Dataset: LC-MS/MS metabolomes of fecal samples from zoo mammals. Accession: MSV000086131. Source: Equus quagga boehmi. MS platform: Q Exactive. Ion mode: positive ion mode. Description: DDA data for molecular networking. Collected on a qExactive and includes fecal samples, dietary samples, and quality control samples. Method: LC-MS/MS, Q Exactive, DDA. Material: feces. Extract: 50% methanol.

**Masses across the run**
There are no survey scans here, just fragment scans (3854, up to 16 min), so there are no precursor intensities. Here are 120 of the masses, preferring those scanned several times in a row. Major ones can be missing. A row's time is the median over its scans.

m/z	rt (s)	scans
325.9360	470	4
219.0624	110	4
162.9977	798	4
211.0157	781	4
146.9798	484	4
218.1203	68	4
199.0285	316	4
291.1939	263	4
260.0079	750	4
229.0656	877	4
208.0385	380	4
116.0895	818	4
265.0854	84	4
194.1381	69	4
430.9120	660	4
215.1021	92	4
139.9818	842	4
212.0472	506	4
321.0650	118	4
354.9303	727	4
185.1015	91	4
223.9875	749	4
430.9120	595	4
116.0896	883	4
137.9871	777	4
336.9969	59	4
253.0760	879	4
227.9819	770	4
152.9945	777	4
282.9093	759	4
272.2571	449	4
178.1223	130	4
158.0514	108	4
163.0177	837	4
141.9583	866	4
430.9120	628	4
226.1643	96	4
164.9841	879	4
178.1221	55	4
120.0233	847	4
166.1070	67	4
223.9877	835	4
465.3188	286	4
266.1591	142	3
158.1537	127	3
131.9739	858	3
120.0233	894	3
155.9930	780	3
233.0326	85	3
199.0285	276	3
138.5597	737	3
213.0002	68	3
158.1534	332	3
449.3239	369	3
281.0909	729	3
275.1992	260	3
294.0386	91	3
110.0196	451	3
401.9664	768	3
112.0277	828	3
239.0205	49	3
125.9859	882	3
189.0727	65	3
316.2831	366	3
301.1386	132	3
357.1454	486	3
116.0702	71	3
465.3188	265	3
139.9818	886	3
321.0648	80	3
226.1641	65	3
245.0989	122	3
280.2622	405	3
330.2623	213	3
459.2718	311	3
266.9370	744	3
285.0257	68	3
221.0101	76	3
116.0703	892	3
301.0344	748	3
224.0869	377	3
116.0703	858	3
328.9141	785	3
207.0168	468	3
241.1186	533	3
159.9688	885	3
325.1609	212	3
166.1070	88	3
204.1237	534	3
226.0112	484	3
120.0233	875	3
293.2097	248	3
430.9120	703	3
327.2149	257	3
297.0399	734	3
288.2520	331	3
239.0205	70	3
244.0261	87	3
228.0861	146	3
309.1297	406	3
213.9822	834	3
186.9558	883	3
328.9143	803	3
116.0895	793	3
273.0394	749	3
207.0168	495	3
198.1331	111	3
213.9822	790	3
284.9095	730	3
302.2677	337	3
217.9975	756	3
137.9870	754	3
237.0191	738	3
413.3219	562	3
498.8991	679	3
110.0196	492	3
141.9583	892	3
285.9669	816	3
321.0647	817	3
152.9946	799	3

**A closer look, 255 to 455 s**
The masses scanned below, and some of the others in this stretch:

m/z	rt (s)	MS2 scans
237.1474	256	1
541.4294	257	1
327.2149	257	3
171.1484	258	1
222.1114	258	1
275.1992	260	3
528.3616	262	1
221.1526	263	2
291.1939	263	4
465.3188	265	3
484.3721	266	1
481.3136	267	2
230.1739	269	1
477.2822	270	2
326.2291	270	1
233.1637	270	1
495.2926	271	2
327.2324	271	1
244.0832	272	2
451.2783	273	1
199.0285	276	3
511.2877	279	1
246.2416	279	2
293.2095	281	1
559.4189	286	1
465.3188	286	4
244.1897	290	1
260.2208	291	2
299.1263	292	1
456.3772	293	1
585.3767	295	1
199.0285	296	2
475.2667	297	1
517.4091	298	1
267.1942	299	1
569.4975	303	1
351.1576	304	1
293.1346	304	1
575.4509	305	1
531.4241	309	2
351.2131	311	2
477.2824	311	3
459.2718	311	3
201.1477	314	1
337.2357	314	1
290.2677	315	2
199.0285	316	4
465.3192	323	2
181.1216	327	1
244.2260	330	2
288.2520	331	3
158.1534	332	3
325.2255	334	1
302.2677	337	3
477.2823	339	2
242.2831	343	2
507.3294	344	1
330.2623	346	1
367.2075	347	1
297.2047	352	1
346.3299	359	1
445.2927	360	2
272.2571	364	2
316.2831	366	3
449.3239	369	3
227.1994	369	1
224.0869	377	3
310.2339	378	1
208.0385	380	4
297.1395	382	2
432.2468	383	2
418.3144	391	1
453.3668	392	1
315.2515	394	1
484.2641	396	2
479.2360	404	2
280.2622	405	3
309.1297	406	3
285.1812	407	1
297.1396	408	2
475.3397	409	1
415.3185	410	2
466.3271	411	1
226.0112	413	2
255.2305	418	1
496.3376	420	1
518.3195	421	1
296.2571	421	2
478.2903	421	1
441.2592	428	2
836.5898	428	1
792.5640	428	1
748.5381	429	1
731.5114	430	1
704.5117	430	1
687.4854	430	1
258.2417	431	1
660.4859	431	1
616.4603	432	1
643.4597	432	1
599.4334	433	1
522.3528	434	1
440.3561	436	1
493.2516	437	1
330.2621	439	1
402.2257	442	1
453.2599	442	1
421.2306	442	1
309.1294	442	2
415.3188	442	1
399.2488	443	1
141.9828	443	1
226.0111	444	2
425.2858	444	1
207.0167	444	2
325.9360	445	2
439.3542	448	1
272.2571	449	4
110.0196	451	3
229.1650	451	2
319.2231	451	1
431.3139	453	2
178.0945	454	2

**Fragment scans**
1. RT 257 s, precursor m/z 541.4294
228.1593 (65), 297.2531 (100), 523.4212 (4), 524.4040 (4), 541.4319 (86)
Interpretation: Likely formula C29H56N4O5 ([M+H]+, ion C29H57N4O5+). Estimated probability 0.94. Class: Fatty Acyls.
Fragment ions: 541.4319: C29H57N4O5+ precursor; 524.4040: C29H54N3O5+ (NH3 lost); 523.4212: C29H55N4O4+ (H2O lost); 297.2531: C17H33N2O2+; 228.1593: C12H22NO3+

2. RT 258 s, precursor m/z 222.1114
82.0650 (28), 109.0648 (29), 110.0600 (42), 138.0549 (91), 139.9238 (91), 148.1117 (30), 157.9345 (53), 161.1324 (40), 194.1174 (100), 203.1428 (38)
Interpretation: Composition C12H16NO3+; not identified further. Estimated probability 0.99.
Fragment ions: 194.1174: C11H16NO2+ (CO lost); 148.1117: C10H14N+ (C2H2O3 lost); 138.0549: C7H8NO2+ (C5H8O lost); 110.0600: C6H8NO+; 109.0648: C7H9O+; 82.0650: C5H8N+

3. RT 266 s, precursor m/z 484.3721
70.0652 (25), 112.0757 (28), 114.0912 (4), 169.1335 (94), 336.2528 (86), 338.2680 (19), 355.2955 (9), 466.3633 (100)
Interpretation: Ion C26H50N3O5+; neutral C26H49N3O5, RDBE 4; structure open.
Fragment ions: 466.3633: C26H48N3O4+ (H2O lost); 355.2955: C20H39N2O3+; 338.2680: C20H36NO3+; 336.2528: C20H34NO3+; 169.1335: C9H17N2O+; 114.0912: C6H12NO+; 112.0757: C6H10NO+; 70.0652: C4H8N+

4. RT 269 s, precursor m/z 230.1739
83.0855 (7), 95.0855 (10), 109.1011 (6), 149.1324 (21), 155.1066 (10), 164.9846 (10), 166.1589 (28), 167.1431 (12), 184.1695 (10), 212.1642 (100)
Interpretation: Likely formula C12H23NO3 ([M+H]+, ion C12H24NO3+). Estimated probability 0.96. Class: Fatty Acyls.
Fragment ions: 212.1642: C12H22NO2+ (H2O lost); 184.1695: C11H22NO+ (CH2O2 lost); 167.1431: C11H19O+ (CH5NO2 lost); 166.1589: C11H20N+ (CH2O2 + H2O lost); 155.1066: C9H15O2+ (C3H9NO lost); 149.1324: C11H17+; 109.1011: C8H13+; 95.0855: C7H11+; 83.0855: C6H11+
Possible structures for C12H23NO3 [M+H]+ (probability): 12-amino-12-oxododecanoic acid, NC(=O)CCCCCCCCCCC(=O)O (in silico) 0.21; other 0.79

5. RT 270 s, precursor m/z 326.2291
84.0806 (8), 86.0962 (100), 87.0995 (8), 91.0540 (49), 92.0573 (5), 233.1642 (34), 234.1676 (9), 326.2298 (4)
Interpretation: Likely Denatonium, CC[N+](CC)(CC(=O)Nc1c(C)cccc1C)Cc1ccccc1 (C21H29N2O, [M]+). What was isolated is the M+1 isotope of that ion. Estimated probability 0.71.

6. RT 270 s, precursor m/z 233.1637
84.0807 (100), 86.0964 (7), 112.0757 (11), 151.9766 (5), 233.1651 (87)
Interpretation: Likely formula C14H20N2O ([M+H]+, ion C14H21N2O+). Estimated probability 0.90.
Fragment ions: 233.1651: C14H21N2O+ precursor; 112.0757: C6H10NO+; 86.0964: C5H12N+; 84.0807: C5H10N+
Possible structures for C14H20N2O [M+H]+ (probability): Cc1cccc(C)c1NC(=O)CN(C)C1CC1 (in silico) 0.10; other 0.90

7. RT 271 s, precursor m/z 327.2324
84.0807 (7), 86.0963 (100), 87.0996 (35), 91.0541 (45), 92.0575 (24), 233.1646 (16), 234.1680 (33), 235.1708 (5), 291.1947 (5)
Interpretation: Low-mass fragments fit 91.0541 C7H7+, 86.0963 C5H12N+, 84.0807 C5H10N+.

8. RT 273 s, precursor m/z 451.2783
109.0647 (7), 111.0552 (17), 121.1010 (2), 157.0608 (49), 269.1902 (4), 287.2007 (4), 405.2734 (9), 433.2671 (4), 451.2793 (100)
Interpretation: Composition C24H39N2O6+; not identified further. Estimated probability 0.97.
Fragment ions: 451.2793: C24H39N2O6+ precursor; 405.2734: C23H37N2O4+ (CH2O2 lost); 287.2007: C19H27O2+; 269.1902: C19H25O+; 157.0608: C6H9N2O3+; 121.1010: C9H13+; 111.0552: C5H7N2O+; 109.0647: C7H9O+

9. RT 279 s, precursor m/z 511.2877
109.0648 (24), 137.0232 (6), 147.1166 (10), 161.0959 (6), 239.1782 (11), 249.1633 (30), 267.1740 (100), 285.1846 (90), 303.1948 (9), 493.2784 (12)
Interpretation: Composition C27H43O9+; not identified further. Estimated probability 0.94. Class: Steroids and steroid derivatives.
Fragment ions: 493.2784: C27H41O8+ (H2O lost); 303.1948: C19H27O3+; 285.1846: C19H25O2+; 267.1740: C19H23O+; 249.1633: C19H21+; 161.0959: C11H13O+; 147.1166: C11H15+; 137.0232: C7H5O3+; 109.0648: C7H9O+

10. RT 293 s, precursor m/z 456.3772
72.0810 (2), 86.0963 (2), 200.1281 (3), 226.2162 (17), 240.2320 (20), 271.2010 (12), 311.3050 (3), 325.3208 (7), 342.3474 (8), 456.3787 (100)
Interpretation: Likely formula C25H49N3O4 ([M+H]+, ion C25H50N3O4+). Estimated probability 0.90. Class: Fatty Acyls.
Fragment ions: 456.3787: C25H50N3O4+ precursor; 342.3474: C20H44N3O+; 325.3208: C20H41N2O+; 311.3050: C19H39N2O+; 271.2010: C14H27N2O3+; 240.2320: C15H30NO+; 226.2162: C14H28NO+; 200.1281: C10H18NO3+; 86.0963: C5H12N+; 72.0810: C4H10N+
Possible structures for C25H49N3O4 [M+H]+ (probability): CCCCCCCCCCC(=O)NCCCCNCCCCCNC(=O)CCCC(=O)O (in silico) 0.18; other 0.82

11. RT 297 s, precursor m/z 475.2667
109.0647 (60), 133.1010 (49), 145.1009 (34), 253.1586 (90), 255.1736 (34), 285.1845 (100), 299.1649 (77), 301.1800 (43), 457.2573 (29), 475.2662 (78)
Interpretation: Composition C27H39O7+; not identified further. Estimated probability 0.97.
Fragment ions: 475.2662: C27H39O7+ precursor; 457.2573: C27H37O6+ (H2O lost); 301.1800: C19H25O3+; 299.1649: C19H23O3+; 285.1845: C19H25O2+; 255.1736: C18H23O+; 253.1586: C18H21O+; 145.1009: C11H13+; 133.1010: C10H13+; 109.0647: C7H9O+

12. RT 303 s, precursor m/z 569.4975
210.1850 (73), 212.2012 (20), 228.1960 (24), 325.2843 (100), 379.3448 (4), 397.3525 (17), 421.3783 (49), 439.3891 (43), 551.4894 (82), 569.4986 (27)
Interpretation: C32H65N4O4+ fits the precursor's mass; [M+H]+ of C32H64N4O4. Structure not assigned.
Fragment ions: 569.4986: C32H65N4O4+ precursor; 551.4894: C32H63N4O3+ (H2O lost); 439.3891: C26H51N2O3+; 421.3783: C26H49N2O2+; 397.3525: C22H45N4O2+; 325.2843: C19H37N2O2+; 228.1960: C13H26NO2+; 212.2012: C13H26NO+; 210.1850: C13H24NO+

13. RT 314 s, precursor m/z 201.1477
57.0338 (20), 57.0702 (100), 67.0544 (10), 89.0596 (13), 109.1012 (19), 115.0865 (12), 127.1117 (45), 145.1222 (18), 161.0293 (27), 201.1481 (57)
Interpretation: Composition C11H21O3+; not identified further. Estimated probability 1.00.
Fragment ions: 201.1481: C11H21O3+ precursor; 145.1222: C8H17O2+ (C3H4O lost); 127.1117: C8H15O+ (C3H6O2 lost); 109.1012: C8H13+ (C3H8O3 lost); 67.0544: C5H7+; 57.0702: C4H9+; 57.0338: C3H5O+

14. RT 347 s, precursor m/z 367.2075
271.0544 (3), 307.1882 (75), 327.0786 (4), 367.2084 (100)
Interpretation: Composition C18H32NaO6+; not identified further. Estimated probability 0.98.
Fragment ions: 367.2084: C18H32NaO6+ precursor; 307.1882: C16H28NaO4+ (C2H4O2 lost)
Possible structures for C18H32O6 [M+Na]+ (probability): CCCCCC(O)C1CC(OC(C)=O)C(CCCC(=O)OCC)O1 0.06; CCCCCC(O)C1CC(OC(C)=O)C(CCC(CC)C(=O)O)O1 0.03; other 0.91

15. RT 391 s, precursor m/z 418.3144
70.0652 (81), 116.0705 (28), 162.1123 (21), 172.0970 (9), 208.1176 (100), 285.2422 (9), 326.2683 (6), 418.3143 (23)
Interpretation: Formula C22H43NO6 ([M+H]+), rings plus double bonds: 2. No structure assigned.
Fragment ions: 418.3143: C22H44NO6+ precursor; 326.2683: C19H36NO3+ (C3H8O3 lost); 285.2422: C17H33O3+; 208.1176: C8H18NO5+; 172.0970: C8H14NO3+; 162.1123: C7H16NO3+; 116.0705: C5H10NO2+; 70.0652: C4H8N+

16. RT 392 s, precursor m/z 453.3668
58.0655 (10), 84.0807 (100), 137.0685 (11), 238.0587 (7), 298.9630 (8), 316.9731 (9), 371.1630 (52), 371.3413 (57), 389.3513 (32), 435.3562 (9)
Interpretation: Ion formula probably C26H49N2O4+. Estimated probability 0.80.
Fragment ions: 389.3513: C25H45N2O+ (CH2O2 + H2O lost); 371.3413: C25H43N2+; 84.0807: C5H10N+; 58.0655: C3H8N+

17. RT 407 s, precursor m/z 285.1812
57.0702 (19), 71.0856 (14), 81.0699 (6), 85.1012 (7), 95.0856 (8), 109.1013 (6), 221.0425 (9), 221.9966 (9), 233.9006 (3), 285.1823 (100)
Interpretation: Composition C17H26NaO2+; not identified further. This ion alone may not settle the call. Estimated probability 0.97.
Fragment ions: 285.1823: C17H26NaO2+ precursor; 109.1013: C8H13+; 95.0856: C7H11+; 85.1012: C6H13+; 81.0699: C6H9+; 71.0856: C5H11+; 57.0702: C4H9+

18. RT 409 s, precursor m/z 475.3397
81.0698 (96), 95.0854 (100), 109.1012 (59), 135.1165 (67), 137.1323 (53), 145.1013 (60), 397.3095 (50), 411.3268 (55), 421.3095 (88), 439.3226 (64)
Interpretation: Composition C29H47O5+; not identified further. Estimated probability 0.94.
Fragment ions: 421.3095: C29H41O2+ (3 H2O lost); 411.3268: C28H43O2+ (CH2O2 + H2O lost); 397.3095: C27H41O2+ (C2H6O3 lost); 145.1013: C11H13+; 137.1323: C10H17+; 135.1165: C10H15+; 109.1012: C8H13+; 95.0854: C7H11+; 81.0698: C6H9+

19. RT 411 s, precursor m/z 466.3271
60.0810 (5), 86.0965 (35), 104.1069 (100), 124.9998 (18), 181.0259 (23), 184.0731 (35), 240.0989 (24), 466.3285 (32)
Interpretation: Likely formula C23H48NO6P ([M+H]+, ion C23H49NO6P+). Estimated probability 0.96. Class: Glycerophospholipids.
Fragment ions: 466.3285: C23H49NO6P+ precursor; 240.0989: C8H19NO5P+; 184.0731: C5H15NO4P+; 181.0259: C5H10O5P+; 124.9998: C2H6O4P+; 104.1069: C5H14NO+; 86.0965: C5H12N+; 60.0810: C3H10N+

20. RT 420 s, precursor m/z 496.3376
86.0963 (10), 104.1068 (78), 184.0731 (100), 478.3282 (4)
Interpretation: Fragments are those of a lysophosphatidylcholine. Mass fits LPC 16:0, C24H50NO7P, as [M+H]+.
Fragment ions: 478.3282: C24H49NO6P+ (H2O lost); 184.0731: C5H15NO4P+; 104.1068: C5H14NO+; 86.0963: C5H12N+

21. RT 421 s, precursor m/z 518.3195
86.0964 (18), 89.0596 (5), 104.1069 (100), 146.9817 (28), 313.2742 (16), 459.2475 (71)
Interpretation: Elutes with scan 20, and together they fit one molecule, C24H50NO7P, as [M+H]+ there and [M+Na]+ here. LPC 16:0, C24H50NO7P, [M+Na]+ (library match). Branching and the place of the chain on the backbone are not determined. Class: lysophosphatidylcholine.
Fragment ions: 459.2475: C21H41NaO7P+ (C3H9N lost); 313.2742: C19H37O3+; 146.9817: C2H5NaO4P+; 104.1069: C5H14NO+; 86.0964: C5H12N+

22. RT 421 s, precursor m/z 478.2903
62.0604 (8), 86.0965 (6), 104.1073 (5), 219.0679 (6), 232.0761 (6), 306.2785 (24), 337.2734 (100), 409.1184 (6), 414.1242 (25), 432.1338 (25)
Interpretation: Level 3: LPE 18:2 | C23H44NO7P | [M+H]+.
Fragment ions: 337.2734: C21H37O3+; 306.2785: C20H36NO+; 62.0604: C2H8NO+

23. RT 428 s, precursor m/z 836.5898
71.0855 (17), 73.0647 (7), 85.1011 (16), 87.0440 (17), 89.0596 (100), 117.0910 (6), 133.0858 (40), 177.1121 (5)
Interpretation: Likely formula C40H82O16 ([M+NH4]+, ion C40H86NO16+). Estimated probability 0.91. Class: Organooxygen compounds.
Fragment ions: 177.1121: C8H17O4+; 133.0858: C6H13O3+; 117.0910: C6H13O2+; 89.0596: C4H9O2+; 87.0440: C4H7O2+; 85.1011: C6H13+; 73.0647: C4H9O+; 71.0855: C5H11+
Possible structures for C40H82O16 [M+NH4]+ (probability): CCCCCCCCCCOCCOCCOCCOCCOCCOCCOCCOCCOCCOCCOCCOCCOCCOCCOCCO 0.48; other 0.52

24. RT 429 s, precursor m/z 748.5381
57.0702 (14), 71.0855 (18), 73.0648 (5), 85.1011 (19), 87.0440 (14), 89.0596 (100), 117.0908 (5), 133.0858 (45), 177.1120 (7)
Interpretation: Tentatively CCCCCCCCCCOCCOCCOCCOCCOCCOCCOCCOCCOCCOCCOCCOCCOCCO or a related isomer (C36H74O14, [M+NH4]+). Estimated probability 0.61. Class: Organooxygen compounds.
Fragment ions: 177.1120: C8H17O4+; 133.0858: C6H13O3+; 117.0908: C6H13O2+; 89.0596: C4H9O2+; 87.0440: C4H7O2+; 85.1011: C6H13+; 73.0648: C4H9O+; 71.0855: C5H11+; 57.0702: C4H9+

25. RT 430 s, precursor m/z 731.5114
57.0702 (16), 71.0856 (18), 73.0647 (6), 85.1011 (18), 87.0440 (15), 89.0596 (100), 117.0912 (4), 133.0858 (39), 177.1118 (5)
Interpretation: Elutes with scan 24, and together they fit one molecule, C36H74O14, as [M+NH4]+ there and [M+H]+ here. That would make the ion C36H75O14+.
Fragment ions: 177.1118: C8H17O4+; 133.0858: C6H13O3+; 117.0912: C6H13O2+; 89.0596: C4H9O2+; 87.0440: C4H7O2+; 85.1011: C6H13+; 73.0647: C4H9O+; 71.0856: C5H11+; 57.0702: C4H9+

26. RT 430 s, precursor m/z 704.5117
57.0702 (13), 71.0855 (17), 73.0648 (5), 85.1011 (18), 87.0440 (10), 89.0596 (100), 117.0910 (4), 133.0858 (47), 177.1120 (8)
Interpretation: Tentatively CCCCCCCCCCOCCOCCOCCOCCOCCOCCOCCOCCOCCOCCOCCOCCO or a related isomer (C34H70O13, [M+NH4]+). Estimated probability 0.58. Class: Organooxygen compounds.
Fragment ions: 177.1120: C8H17O4+; 133.0858: C6H13O3+; 117.0910: C6H13O2+; 89.0596: C4H9O2+; 87.0440: C4H7O2+; 85.1011: C6H13+; 73.0648: C4H9O+; 71.0855: C5H11+; 57.0702: C4H9+

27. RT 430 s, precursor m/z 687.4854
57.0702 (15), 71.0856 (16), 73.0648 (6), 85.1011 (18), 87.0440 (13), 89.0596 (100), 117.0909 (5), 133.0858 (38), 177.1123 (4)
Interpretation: Appears at about the same time as scan 26, and the two masses fit one molecule, C34H70O13, as [M+NH4]+ there and [M+H]+ here. The ion is then C34H71O13+.
Fragment ions: 177.1123: C8H17O4+; 133.0858: C6H13O3+; 117.0909: C6H13O2+; 89.0596: C4H9O2+; 87.0440: C4H7O2+; 85.1011: C6H13+; 73.0648: C4H9O+; 71.0856: C5H11+; 57.0702: C4H9+

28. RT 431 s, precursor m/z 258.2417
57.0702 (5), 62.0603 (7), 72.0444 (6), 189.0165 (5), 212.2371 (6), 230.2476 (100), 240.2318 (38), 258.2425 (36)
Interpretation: Likely formula C15H31NO2 ([M+H]+, ion C15H32NO2+). Estimated probability 0.93. Class: Carboxylic acids and derivatives.
Fragment ions: 258.2425: C15H32NO2+ precursor; 240.2318: C15H30NO+ (H2O lost); 230.2476: C14H32NO+ (CO lost); 212.2371: C14H30N+ (CH2O2 lost); 72.0444: C3H6NO+; 62.0603: C2H8NO+; 57.0702: C4H9+
Possible structures for C15H31NO2 [M+H]+ (probability): CCCCCCCCCCCCN(C=O)CCO (in silico) 0.20; other 0.80

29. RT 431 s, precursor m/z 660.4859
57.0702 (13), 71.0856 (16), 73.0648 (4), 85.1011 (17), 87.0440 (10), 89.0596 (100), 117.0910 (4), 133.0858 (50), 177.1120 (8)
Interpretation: Tentatively CCCCCCCCCCOCCOCCOCCOCCOCCOCCOCCOCCOCCOCCOCCO or a related isomer (C32H66O12, [M+NH4]+). Estimated probability 0.61. Class: Organooxygen compounds.
Fragment ions: 177.1120: C8H17O4+; 133.0858: C6H13O3+; 117.0910: C6H13O2+; 89.0596: C4H9O2+; 87.0440: C4H7O2+; 85.1011: C6H13+; 73.0648: C4H9O+; 71.0856: C5H11+; 57.0702: C4H9+

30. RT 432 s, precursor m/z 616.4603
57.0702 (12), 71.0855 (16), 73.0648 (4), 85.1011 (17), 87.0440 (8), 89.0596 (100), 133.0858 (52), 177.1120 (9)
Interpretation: Likely formula C30H62O11 ([M+NH4]+, ion C30H66NO11+). Estimated probability 0.99. Class: Organooxygen compounds.
Fragment ions: 177.1120: C8H17O4+; 133.0858: C6H13O3+; 89.0596: C4H9O2+; 87.0440: C4H7O2+; 85.1011: C6H13+; 73.0648: C4H9O+; 71.0855: C5H11+; 57.0702: C4H9+
Possible structures for C30H62O11 [M+NH4]+ (probability): CCCCCCCCCCOCCOCCOCCOCCOCCOCCOCCOCCOCCOCCO 0.46; other 0.54

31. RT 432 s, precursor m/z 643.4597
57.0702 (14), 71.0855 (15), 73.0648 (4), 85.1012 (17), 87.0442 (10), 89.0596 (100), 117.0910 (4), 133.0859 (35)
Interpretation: Appears at about the same time as scan 29, and together they fit one molecule, C32H66O12, as [M+NH4]+ there and [M+H]+ here. The ion is then C32H67O12+.
Fragment ions: 133.0859: C6H13O3+; 117.0910: C6H13O2+; 89.0596: C4H9O2+; 87.0442: C4H7O2+; 85.1012: C6H13+; 73.0648: C4H9O+; 71.0855: C5H11+; 57.0702: C4H9+
Possible structures for C32H66O12 [M+H]+ (probability): CCCCCCCCCCOCCOCCOCCOCCOCCOCCOCCOCCOCCOCCOCCO 0.49; other 0.51

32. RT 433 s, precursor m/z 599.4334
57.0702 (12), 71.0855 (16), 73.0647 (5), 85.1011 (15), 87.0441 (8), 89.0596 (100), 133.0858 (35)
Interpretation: Elutes with scan 30, and together they fit one molecule, C30H62O11, as [M+NH4]+ there and [M+H]+ here. Tentatively CCCCCCCCCCOCCOCCOCCOCCOCCOCCOCCOCCOCCOCCO or a related isomer (C30H62O11, [M+H]+). Estimated probability 0.61. Class: Organooxygen compounds.
Fragment ions: 133.0858: C6H13O3+; 89.0596: C4H9O2+; 87.0441: C4H7O2+; 85.1011: C6H13+; 73.0647: C4H9O+; 71.0855: C5H11+; 57.0702: C4H9+

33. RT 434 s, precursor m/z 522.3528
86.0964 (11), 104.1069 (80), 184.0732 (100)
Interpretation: Lipid: LPC 18:1 (C26H52NO7P, [M+H]+). The chain is known only by its carbons and double bonds.
Fragment ions: 184.0732: C5H15NO4P+; 104.1069: C5H14NO+; 86.0964: C5H12N+

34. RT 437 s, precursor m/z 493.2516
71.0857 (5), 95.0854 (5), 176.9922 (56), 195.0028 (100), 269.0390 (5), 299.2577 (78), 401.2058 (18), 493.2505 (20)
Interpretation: Lipid LPG 15:0 (C21H43O9P, [M+Na]+); chains and positions are not fixed. Estimated probability 0.94.
Fragment ions: 493.2505: C21H43NaO9P+ precursor; 401.2058: C18H35NaO6P+ (C3H8O3 lost); 299.2577: C18H35O3+; 269.0390: C6H15NaO8P+; 195.0028: C3H9NaO6P+; 176.9922: C3H7NaO5P+; 95.0854: C7H11+; 71.0857: C5H11+

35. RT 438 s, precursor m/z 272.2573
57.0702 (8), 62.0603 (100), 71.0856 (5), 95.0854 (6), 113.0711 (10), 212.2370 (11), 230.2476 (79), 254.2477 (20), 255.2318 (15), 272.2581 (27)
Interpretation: Level 3: NAE 14:0 | C16H33NO2 | [M+H]+.
Fragment ions: 272.2581: C16H34NO2+ precursor; 255.2318: C16H31O2+ (NH3 lost); 254.2477: C16H32NO+ (H2O lost); 230.2476: C14H32NO+ (C2H2O lost); 212.2370: C14H30N+ (C2H4O2 lost); 95.0854: C7H11+; 71.0856: C5H11+; 62.0603: C2H8NO+; 57.0702: C4H9+

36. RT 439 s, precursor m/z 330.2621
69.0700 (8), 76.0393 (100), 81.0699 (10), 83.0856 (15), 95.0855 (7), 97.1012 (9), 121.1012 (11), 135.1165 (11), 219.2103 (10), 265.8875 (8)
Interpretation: [M+H]+, C18H35NO4, CCCCCCCCCCCCCC(O)CC(=O)NCC(=O)O, 3-hydroxyhexadecanoyl glycine [level 2] Chain, branch and double-bond positions are not determined. Belongs to Organic acids and derivatives > Carboxylic acids and derivatives.
Fragment ions: 219.2103: C16H27+; 135.1165: C10H15+; 121.1012: C9H13+; 97.1012: C7H13+; 95.0855: C7H11+; 83.0856: C6H11+; 81.0699: C6H9+; 76.0393: C2H6NO2+; 69.0700: C5H9+

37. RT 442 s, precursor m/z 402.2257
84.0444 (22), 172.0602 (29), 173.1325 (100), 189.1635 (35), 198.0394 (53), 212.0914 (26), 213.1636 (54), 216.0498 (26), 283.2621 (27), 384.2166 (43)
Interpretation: Composition C23H32NO5+; not identified further. Estimated probability 0.94.
Fragment ions: 384.2166: C23H30NO4+ (H2O lost); 213.1636: C16H21+; 212.0914: C10H14NO4+; 198.0394: C8H8NO5+; 189.1635: C14H21+; 173.1325: C13H17+; 172.0602: C7H10NO4+; 84.0444: C4H6NO+

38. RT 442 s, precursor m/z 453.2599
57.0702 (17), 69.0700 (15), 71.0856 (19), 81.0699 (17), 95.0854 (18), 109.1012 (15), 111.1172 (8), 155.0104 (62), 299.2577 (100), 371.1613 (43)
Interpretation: Likely formula C21H41O8P ([M+H]+, ion C21H42O8P+). Estimated probability 0.70. Class: Glycerophospholipids. This scan alone may not settle the call.
Fragment ions: 299.2577: C18H35O3+; 155.0104: C3H8O5P+; 111.1172: C8H15+; 109.1012: C8H13+; 95.0854: C7H11+; 81.0699: C6H9+; 71.0856: C5H11+; 69.0700: C5H9+; 57.0702: C4H9+

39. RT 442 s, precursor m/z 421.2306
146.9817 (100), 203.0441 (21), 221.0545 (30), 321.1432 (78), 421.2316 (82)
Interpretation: Likely formula C18H39O7P ([M+Na]+, ion C18H39NaO7P+). Estimated probability 1.00. Class: Organic phosphoric acids and derivatives.
Fragment ions: 421.2316: C18H39NaO7P+ precursor; 321.1432: C12H27NaO6P+; 221.0545: C6H15NaO5P+; 203.0441: C6H13NaO4P+; 146.9817: C2H5NaO4P+
Possible structures for C18H39O7P [M+Na]+ (probability): Tri(butoxyethyl)phosphate, CCCCOCCOP(=O)(OCCOCCCC)OCCOCCCC 0.17; other 0.83

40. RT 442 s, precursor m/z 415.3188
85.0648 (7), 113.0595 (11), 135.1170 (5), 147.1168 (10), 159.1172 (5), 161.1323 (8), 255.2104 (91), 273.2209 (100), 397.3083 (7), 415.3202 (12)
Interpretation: Composition C27H43O3+; not identified further. Estimated probability 1.00.
Fragment ions: 415.3202: C27H43O3+ precursor; 273.2209: C19H29O+; 255.2104: C19H27+; 161.1323: C12H17+; 159.1172: C12H15+; 147.1168: C11H15+; 135.1170: C10H15+; 113.0595: C6H9O2+; 85.0648: C5H9O+

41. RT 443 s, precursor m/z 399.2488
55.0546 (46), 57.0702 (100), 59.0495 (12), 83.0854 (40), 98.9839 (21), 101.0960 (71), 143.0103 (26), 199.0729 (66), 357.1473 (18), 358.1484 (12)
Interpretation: Elutes with scan 39, and together they fit one molecule, C18H39O7P, as [M+Na]+ there and [M+H]+ here. C18H39O7P, seen as [M+H]+. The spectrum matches Tri(butoxyethyl)phosphate, CCCCOCCOP(=O)(OCCOCCCC)OCCOCCCC (MSI level 2). Belongs to Organic acids and derivatives / Organic phosphoric acids and derivatives.
Fragment ions: 199.0729: C6H16O5P+; 143.0103: C2H8O5P+; 101.0960: C6H13O+; 98.9839: H4O4P+; 83.0854: C6H11+; 59.0495: C3H7O+; 57.0702: C4H9+; 55.0546: C4H7+

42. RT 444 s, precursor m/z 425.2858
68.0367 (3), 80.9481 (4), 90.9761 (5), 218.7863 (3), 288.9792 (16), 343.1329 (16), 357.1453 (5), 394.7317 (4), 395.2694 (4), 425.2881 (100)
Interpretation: Ion formula probably C22H42NaO6+. This ion alone may not settle the call.

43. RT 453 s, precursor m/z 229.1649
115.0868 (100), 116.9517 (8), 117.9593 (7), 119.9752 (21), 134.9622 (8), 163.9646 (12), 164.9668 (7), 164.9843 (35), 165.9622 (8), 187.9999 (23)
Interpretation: Composition C10H21N4O2+; not identified further. Estimated probability 0.99.
Fragment ions: 115.0868: C5H11N2O+

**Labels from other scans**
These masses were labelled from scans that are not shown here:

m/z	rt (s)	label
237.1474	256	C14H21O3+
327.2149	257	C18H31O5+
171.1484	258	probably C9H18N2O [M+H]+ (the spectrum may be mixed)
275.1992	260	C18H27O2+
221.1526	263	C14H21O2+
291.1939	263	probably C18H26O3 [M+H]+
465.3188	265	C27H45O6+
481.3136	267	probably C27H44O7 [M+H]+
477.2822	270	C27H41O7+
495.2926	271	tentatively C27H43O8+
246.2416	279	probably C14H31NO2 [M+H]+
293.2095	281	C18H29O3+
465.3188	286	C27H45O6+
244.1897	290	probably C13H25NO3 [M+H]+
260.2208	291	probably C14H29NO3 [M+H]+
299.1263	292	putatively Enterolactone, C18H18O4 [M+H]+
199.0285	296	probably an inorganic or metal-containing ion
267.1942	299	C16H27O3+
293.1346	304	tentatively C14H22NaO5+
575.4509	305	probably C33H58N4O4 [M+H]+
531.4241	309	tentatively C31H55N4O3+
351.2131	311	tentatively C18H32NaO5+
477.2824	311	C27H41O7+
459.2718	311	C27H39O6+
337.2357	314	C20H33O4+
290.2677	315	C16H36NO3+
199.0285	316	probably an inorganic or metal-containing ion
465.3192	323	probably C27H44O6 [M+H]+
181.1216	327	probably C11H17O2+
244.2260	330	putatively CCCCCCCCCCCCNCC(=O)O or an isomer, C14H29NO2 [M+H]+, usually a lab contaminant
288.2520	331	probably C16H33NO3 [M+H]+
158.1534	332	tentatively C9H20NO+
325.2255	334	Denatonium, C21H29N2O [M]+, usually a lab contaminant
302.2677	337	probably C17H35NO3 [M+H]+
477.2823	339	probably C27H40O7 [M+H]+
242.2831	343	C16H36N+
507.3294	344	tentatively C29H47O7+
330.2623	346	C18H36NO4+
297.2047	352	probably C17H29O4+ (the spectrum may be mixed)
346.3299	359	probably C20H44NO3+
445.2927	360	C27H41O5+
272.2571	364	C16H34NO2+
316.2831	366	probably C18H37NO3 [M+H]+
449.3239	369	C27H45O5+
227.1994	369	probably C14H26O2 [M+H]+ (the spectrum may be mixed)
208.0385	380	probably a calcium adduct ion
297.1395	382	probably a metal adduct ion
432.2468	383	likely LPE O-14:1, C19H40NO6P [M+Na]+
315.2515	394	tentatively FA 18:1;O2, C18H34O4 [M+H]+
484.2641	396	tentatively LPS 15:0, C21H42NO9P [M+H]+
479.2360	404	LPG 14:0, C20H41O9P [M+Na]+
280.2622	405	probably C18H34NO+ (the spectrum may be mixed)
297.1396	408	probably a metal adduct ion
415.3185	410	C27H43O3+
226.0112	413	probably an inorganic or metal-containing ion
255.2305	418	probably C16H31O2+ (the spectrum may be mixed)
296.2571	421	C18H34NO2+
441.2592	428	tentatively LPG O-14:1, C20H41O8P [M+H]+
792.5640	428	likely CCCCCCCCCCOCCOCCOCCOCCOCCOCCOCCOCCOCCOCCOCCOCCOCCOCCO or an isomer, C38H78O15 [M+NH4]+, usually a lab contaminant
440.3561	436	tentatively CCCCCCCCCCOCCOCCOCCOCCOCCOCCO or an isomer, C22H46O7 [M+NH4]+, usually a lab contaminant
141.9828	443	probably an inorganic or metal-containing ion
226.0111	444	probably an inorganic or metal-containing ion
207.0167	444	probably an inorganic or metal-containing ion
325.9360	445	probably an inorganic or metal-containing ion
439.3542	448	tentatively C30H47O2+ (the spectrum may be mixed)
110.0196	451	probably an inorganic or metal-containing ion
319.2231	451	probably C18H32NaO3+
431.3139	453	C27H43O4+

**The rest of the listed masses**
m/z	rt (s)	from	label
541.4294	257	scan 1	probably C29H56N4O5 [M+H]+
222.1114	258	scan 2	C12H16NO3+
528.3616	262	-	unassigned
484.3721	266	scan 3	C26H50N3O5+
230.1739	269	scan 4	probably C12H23NO3 [M+H]+
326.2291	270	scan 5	perhaps an isotope peak of C21H29N2O+
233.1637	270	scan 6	probably C14H20N2O [M+H]+
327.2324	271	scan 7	unassigned
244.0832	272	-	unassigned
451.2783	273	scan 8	C24H39N2O6+
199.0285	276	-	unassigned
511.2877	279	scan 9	C27H43O9+
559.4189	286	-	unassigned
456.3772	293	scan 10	probably C25H49N3O4 [M+H]+
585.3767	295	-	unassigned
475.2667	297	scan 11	C27H39O7+
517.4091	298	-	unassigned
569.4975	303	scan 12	probably C32H64N4O4 [M+H]+
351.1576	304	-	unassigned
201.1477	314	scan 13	C11H21O3+
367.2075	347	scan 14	C18H32NaO6+
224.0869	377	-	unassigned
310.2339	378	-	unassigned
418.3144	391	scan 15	probably C22H43NO6 [M+H]+
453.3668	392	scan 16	tentatively C26H49N2O4+
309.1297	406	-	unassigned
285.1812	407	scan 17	probably C17H26NaO2+
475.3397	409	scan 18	C29H47O5+
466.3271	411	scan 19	probably C23H48NO6P [M+H]+
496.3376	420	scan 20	LPC 16:0, C24H50NO7P [M+H]+
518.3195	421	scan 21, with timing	probably [M+Na]+ of the molecule that gives 496.3376 (LPC 16:0)
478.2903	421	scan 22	LPE 18:2, C23H44NO7P [M+H]+
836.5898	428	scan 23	probably C40H82O16 [M+NH4]+, in a PEG-type series, so probably a contaminant
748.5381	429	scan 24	tentatively CCCCCCCCCCOCCOCCOCCOCCOCCOCCOCCOCCOCCOCCOCCOCCOCCO or an isomer, C36H74O14 [M+NH4]+, usually a lab contaminant
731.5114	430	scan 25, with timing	probably [M+H]+ of the molecule that gives 748.5381 (C36H74O14), usually a lab contaminant
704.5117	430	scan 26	tentatively CCCCCCCCCCOCCOCCOCCOCCOCCOCCOCCOCCOCCOCCOCCOCCO or an isomer, C34H70O13 [M+NH4]+, usually a lab contaminant
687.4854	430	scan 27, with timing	probably [M+H]+ of the molecule that gives 704.5117 (C34H70O13), usually a lab contaminant
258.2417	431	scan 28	probably C15H31NO2 [M+H]+
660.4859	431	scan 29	tentatively CCCCCCCCCCOCCOCCOCCOCCOCCOCCOCCOCCOCCOCCOCCO or an isomer, C32H66O12 [M+NH4]+, usually a lab contaminant
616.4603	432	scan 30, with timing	probably [M+NH4]+ of the molecule that gives 599.4334 (tentatively CCCCCCCCCCOCCOCCOCCOCCOCCOCCOCCOCCOCCOCCO or an isomer), usually a lab contaminant
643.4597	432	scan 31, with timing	probably [M+H]+ of the molecule that gives 660.4859 (tentatively CCCCCCCCCCOCCOCCOCCOCCOCCOCCOCCOCCOCCOCCOCCO or an isomer), usually a lab contaminant
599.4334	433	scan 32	tentatively CCCCCCCCCCOCCOCCOCCOCCOCCOCCOCCOCCOCCOCCO or an isomer, C30H62O11 [M+H]+, usually a lab contaminant
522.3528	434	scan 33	LPC 18:1, C26H52NO7P [M+H]+
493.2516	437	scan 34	LPG 15:0, C21H43O9P [M+Na]+
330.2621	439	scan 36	putatively 3-hydroxyhexadecanoyl glycine or an isomer, C18H35NO4 [M+H]+
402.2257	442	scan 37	C23H32NO5+
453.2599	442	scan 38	probably C21H41O8P [M+H]+
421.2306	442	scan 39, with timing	probably [M+Na]+ of the molecule that gives 399.2488 (putatively Tri(butoxyethyl)phosphate), usually a lab contaminant
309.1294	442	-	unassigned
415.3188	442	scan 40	C27H43O3+
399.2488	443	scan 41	putatively Tri(butoxyethyl)phosphate, C18H39O7P [M+H]+, usually a lab contaminant
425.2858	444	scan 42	tentatively C22H42NaO6+
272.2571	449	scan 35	NAE 14:0, C16H33NO2 [M+H]+
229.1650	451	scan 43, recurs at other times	C10H21N4O2+ (perhaps background, or a peak's tail)
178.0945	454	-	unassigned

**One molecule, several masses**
- At 420 s, 2 masses probably come from one molecule, LPC 16:0 (C24H50NO7P): 496.3376 [M+H]+ and 518.3195 [M+Na]+.
- At 429 s, 2 masses probably come from one molecule, tentatively CCCCCCCCCCOCCOCCOCCOCCOCCOCCOCCOCCOCCOCCOCCOCCOCCO or an isomer (C36H74O14), usually a lab contaminant: 748.5381 [M+NH4]+ and 731.5114 [M+H]+.
- At 430 s, 2 masses probably come from one molecule, tentatively CCCCCCCCCCOCCOCCOCCOCCOCCOCCOCCOCCOCCOCCOCCOCCO or an isomer (C34H70O13), usually a lab contaminant: 704.5117 [M+NH4]+ and 687.4854 [M+H]+.
- At 431 s, 2 masses probably come from one molecule, tentatively CCCCCCCCCCOCCOCCOCCOCCOCCOCCOCCOCCOCCOCCOCCO or an isomer (C32H66O12), usually a lab contaminant: 660.4859 [M+NH4]+ and 643.4597 [M+H]+.
- At 433 s, 2 masses probably come from one molecule, tentatively CCCCCCCCCCOCCOCCOCCOCCOCCOCCOCCOCCOCCOCCO or an isomer (C30H62O11), usually a lab contaminant: 599.4334 [M+H]+ and 616.4603 [M+NH4]+.
- At 443 s, 2 masses probably come from one molecule, putatively Tri(butoxyethyl)phosphate (C18H39O7P), usually a lab contaminant: 399.2488 [M+H]+ and 421.2306 [M+Na]+.